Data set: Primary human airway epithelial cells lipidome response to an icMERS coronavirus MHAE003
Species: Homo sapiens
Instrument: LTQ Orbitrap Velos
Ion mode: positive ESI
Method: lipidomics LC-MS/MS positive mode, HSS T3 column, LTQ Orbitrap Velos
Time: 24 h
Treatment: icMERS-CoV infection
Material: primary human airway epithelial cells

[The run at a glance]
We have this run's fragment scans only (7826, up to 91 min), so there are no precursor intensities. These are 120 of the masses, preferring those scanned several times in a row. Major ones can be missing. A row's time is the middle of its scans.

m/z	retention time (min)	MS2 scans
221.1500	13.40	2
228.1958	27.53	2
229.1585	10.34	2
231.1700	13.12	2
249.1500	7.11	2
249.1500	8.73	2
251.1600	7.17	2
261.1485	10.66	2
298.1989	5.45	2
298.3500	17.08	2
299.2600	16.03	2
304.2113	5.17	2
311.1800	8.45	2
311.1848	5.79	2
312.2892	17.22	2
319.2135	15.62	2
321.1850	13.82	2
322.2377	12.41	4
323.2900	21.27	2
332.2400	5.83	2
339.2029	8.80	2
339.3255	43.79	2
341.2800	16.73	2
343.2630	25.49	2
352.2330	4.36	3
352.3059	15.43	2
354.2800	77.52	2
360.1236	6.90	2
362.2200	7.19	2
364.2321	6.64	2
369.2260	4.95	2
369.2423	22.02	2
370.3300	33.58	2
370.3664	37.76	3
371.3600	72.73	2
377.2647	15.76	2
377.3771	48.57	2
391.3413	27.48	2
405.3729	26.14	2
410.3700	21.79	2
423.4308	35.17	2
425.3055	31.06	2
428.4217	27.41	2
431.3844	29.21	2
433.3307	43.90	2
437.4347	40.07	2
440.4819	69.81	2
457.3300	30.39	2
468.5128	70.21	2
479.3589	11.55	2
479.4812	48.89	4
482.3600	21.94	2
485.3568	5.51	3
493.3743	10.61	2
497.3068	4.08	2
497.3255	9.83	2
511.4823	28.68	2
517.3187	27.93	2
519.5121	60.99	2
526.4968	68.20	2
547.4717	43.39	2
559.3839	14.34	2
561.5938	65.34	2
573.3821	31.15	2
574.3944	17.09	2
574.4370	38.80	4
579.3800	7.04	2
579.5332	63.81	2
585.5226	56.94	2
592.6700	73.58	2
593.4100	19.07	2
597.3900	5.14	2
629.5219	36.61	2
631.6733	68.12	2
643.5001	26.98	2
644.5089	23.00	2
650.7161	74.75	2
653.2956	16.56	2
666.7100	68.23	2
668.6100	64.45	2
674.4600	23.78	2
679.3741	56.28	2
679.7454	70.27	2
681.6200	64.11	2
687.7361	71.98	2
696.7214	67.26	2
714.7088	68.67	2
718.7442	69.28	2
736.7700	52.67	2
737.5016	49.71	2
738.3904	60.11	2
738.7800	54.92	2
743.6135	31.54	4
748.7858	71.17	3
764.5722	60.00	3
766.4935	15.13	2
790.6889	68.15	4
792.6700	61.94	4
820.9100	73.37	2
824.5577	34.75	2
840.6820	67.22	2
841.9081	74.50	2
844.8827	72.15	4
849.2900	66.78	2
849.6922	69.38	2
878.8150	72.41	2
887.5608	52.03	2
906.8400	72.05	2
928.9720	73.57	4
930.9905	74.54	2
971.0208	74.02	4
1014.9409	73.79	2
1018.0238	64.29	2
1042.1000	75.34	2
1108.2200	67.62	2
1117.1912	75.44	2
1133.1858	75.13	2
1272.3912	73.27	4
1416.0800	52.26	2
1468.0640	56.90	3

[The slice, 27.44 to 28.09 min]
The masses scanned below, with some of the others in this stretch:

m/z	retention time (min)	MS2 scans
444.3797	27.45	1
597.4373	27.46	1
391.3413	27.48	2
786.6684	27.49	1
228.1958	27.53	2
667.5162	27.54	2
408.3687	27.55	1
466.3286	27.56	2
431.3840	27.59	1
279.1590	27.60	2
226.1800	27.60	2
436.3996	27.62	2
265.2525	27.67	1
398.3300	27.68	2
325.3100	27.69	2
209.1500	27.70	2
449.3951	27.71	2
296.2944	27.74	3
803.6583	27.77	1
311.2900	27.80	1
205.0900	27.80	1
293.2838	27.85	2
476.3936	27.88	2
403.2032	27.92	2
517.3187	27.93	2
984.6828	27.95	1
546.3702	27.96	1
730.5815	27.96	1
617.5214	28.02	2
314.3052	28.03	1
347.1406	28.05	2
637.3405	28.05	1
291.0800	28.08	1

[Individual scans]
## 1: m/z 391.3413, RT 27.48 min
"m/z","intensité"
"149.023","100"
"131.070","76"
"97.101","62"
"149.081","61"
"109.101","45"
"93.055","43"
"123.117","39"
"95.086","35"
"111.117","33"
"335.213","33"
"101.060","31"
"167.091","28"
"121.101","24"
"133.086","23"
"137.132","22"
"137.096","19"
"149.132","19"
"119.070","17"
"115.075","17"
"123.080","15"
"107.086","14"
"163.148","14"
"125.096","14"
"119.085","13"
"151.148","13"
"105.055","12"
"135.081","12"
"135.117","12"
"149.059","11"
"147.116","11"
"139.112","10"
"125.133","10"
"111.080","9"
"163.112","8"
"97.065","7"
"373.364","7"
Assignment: Likely formula C22H46O5 ([M+H]+, ion C22H47O5+). (p = 0.95).
Ranked candidates for C22H46O5 [M+H]+:
- CC(C)CCCC(C)CCCC(C)CCCOCC(O)COCC(O)CO 0.26
- 3-(3-hexadecoxy-2-hydroxypropoxy)propane-1,2-diol, CCCCCCCCCCCCCCCCOCC(O)COCC(O)CO 0.14
- something else 0.60
Fragment ions:
- 93.055 C3H9O3+
- 95.086 C7H11+
- 97.065 C6H9O+
- 97.101 C7H13+
- 101.060 C5H9O2+
- 105.055 C4H9O3+
- 107.086 C8H11+
- 109.101 C8H13+
- 111.080 C7H11O+
- 111.117 C8H15+
- 115.075 C6H11O2+
- 119.070 C5H11O3+
- 119.085 C9H11+
- 121.101 C9H13+
- 123.080 C8H11O+
- 123.117 C9H15+
- 125.096 C8H13O+
- 125.133 C9H17+
- 131.070 C6H11O3+
- 135.081 C9H11O+
- 135.117 C10H15+
- 137.096 C9H13O+
- 137.132 C10H17+
- 139.112 C9H15O+
- 147.116 C11H15+
- 149.081 C6H13O4+
- 149.132 C11H17+
- 151.148 C11H19+
- 163.112 C11H15O+
- 163.148 C12H19+
- 167.091 C6H15O5+

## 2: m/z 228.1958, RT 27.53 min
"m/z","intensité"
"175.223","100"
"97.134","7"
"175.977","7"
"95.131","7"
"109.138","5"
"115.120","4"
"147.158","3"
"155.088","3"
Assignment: Best ion formula, uncertain: C13H26NO2+. Some main peaks are unassigned, so the spectrum may be mixed.

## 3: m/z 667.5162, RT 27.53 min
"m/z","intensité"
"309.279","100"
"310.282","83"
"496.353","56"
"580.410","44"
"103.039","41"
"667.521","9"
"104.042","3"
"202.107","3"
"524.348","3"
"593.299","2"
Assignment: Likely inorganic or metal-containing ion. A better scan would help confirm this. (p = 0.78)

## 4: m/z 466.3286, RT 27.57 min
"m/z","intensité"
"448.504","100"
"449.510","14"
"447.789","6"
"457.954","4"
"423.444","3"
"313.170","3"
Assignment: Ion formula C23H49NO6P+; adduct and structure open. A better scan would help confirm this. Some main peaks are unassigned, so the spectrum may be mixed.

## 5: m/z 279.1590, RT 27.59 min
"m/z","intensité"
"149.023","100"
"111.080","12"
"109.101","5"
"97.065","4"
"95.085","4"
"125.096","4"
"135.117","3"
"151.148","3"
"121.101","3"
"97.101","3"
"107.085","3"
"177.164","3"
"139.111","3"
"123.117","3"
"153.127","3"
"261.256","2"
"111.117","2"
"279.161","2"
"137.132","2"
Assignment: Likely formula C16H22O4 ([M+H]+, ion C16H23O4+). (p = 0.94). Likely class: Benzene and substituted derivatives.
Fragment ions:
- 95.085 C7H11+
- 97.065 C6H9O+
- 109.101 C8H13+
- 111.080 C7H11O+
- 149.023 C8H5O3+
- 279.161 C16H23O4+ (precursor)

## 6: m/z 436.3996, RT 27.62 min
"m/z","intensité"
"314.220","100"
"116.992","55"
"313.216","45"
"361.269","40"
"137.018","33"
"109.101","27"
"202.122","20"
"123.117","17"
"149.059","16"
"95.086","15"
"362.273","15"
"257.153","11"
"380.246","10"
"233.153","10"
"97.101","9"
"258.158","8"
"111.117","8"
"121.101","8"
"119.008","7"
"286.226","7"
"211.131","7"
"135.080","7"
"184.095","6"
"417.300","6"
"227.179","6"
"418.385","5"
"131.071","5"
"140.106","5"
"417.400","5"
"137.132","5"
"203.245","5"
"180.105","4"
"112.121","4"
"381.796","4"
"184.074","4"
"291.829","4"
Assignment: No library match. No confident formula. Low-mass fragments fit 131.071 C6H11O3+, 123.117 C9H15+, 121.101 C9H13+, 111.117 C8H15+, 109.101 C8H13+, 97.101 C7H13+, 95.086 C7H11+.

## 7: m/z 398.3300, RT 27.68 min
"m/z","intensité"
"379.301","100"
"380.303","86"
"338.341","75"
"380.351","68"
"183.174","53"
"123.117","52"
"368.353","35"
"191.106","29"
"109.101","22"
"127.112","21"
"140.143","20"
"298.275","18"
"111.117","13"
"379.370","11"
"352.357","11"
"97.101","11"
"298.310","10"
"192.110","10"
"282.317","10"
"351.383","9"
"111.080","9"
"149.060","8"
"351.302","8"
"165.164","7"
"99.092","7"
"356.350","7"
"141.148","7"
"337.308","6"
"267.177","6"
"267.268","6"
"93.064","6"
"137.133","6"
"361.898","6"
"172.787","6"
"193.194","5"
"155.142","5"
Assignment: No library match. No confident formula. Low-mass fragments fit 165.164 C12H21+, 140.143 C9H18N+, 137.133 C10H17+, 123.117 C9H15+, 111.117 C8H15+, 109.101 C8H13+, 99.092 C5H11N2+, 97.101 C7H13+.

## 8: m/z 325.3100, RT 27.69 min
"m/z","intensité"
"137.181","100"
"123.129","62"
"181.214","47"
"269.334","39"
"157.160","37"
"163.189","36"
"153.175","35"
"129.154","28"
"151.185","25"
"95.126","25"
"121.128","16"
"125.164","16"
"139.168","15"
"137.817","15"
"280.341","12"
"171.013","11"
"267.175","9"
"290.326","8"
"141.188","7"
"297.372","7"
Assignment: Ion formula C21H41O2+; adduct and structure open. A better scan would help confirm this. Some main peaks are unassigned, so the spectrum may be mixed.

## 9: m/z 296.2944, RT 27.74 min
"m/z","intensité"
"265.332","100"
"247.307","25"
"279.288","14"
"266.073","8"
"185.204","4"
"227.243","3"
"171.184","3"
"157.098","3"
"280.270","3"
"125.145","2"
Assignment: Ion formula C19H38NO+; adduct and structure open. A better scan would help confirm this. Some main peaks are unassigned, so the spectrum may be mixed.

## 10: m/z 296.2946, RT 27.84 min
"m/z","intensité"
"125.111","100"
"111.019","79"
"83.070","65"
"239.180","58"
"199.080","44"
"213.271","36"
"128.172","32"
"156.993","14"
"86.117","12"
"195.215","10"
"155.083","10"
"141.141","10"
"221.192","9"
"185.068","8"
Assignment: Best ion formula, uncertain: C19H38NO+. A better scan would help confirm this. Some main peaks are unassigned, so the spectrum may be mixed.

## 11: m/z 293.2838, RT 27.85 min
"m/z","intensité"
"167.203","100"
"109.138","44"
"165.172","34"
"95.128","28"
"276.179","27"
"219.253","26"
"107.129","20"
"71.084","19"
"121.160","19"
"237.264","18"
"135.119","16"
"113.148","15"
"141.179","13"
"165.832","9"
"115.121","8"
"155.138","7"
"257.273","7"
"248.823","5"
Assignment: Ion formula C20H37O+; adduct and structure open. A better scan would help confirm this. Some main peaks are unassigned, so the spectrum may be mixed.

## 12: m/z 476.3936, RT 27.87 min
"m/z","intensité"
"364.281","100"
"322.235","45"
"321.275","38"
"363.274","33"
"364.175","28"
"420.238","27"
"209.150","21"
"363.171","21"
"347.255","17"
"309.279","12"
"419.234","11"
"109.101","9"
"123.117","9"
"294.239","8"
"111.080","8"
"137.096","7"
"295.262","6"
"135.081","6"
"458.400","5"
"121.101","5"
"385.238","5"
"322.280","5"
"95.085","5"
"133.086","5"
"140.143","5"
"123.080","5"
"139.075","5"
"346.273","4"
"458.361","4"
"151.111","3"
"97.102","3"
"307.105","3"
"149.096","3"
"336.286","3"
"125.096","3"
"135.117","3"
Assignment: Best ion formula, uncertain: C26H54NO6+. A better scan would help confirm this. (p = 0.73).
Fragment ions:
- 95.085 C7H11+
- 109.101 C8H13+
- 111.080 C7H11O+
- 121.101 C9H13+
- 123.080 C8H11O+
- 123.117 C9H15+
- 135.081 C9H11O+
- 137.096 C9H13O+
- 139.075 C8H11O2+
- 363.274 C19H39O6+

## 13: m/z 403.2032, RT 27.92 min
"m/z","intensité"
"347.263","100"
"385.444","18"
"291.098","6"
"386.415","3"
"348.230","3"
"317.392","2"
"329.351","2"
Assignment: Best ion formula, uncertain: C23H32O4P+. A better scan would help confirm this. Some main peaks are unassigned, so the spectrum may be mixed.

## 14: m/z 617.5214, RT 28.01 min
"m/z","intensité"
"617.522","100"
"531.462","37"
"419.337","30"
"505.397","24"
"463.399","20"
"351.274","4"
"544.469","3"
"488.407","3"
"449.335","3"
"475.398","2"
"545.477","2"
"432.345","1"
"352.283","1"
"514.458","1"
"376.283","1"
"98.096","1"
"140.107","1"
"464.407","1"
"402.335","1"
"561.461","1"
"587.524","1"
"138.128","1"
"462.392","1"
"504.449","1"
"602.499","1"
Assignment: Likely inorganic or metal-containing ion. A better scan would help confirm this. (p = 0.78)

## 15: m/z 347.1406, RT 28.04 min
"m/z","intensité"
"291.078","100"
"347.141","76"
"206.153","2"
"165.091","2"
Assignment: Best ion formula, uncertain: C19H24O4P+. Possibly formed in the source. (p = 0.64).
Fragment ions:
- 291.078 C15H16O4P+ (loss of C4H8)
- 347.141 C19H24O4P+ (precursor)

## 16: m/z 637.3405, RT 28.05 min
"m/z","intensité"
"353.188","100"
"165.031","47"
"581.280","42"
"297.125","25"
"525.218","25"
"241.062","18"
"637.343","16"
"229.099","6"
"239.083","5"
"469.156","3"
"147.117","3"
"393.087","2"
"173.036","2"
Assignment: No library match. Ranked ion formulas (unconfirmed): C34H55O7P2+ 0.39. Neutral losses: C4H8 to 581.280.

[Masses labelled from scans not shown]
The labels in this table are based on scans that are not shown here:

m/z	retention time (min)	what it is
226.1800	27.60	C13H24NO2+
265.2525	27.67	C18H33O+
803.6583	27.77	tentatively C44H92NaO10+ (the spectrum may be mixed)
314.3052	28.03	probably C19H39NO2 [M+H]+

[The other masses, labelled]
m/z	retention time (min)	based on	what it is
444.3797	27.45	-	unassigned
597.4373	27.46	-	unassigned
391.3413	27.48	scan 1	probably C22H46O5 [M+H]+
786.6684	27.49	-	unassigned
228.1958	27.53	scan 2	tentatively C13H26NO2+ (the spectrum may be mixed)
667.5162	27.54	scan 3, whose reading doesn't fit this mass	unassigned
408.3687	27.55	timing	probably [M+NH4]+ of the molecule that gives 391.3413 (C22H46O5)
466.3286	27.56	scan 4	probably C23H49NO6P+ (the spectrum may be mixed)
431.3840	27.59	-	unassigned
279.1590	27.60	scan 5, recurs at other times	probably C16H22O4 [M+H]+ (perhaps background, or a peak's tail)
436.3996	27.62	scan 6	unassigned
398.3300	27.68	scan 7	unassigned
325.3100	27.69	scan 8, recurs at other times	probably C21H41O2+ (the spectrum may be mixed) (perhaps background, or a peak's tail)
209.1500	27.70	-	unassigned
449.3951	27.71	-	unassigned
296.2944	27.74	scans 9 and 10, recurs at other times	probably C19H38NO+ (the spectrum may be mixed) (perhaps background, or a peak's tail)
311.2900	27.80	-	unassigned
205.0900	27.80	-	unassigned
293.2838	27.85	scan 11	probably C20H37O+ (the spectrum may be mixed)
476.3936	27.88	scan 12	tentatively C26H54NO6+
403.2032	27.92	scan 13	tentatively C23H32O4P+ (the spectrum may be mixed)
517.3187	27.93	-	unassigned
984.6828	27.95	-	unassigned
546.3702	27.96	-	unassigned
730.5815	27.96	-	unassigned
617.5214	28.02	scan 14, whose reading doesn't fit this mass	unassigned
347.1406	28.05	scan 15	tentatively C19H24O4P+
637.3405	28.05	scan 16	unassigned
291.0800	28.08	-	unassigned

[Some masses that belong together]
- At 27.48 min, 2 masses probably come from one molecule, C22H46O5: 391.3413 [M+H]+ and 408.3687 [M+NH4]+.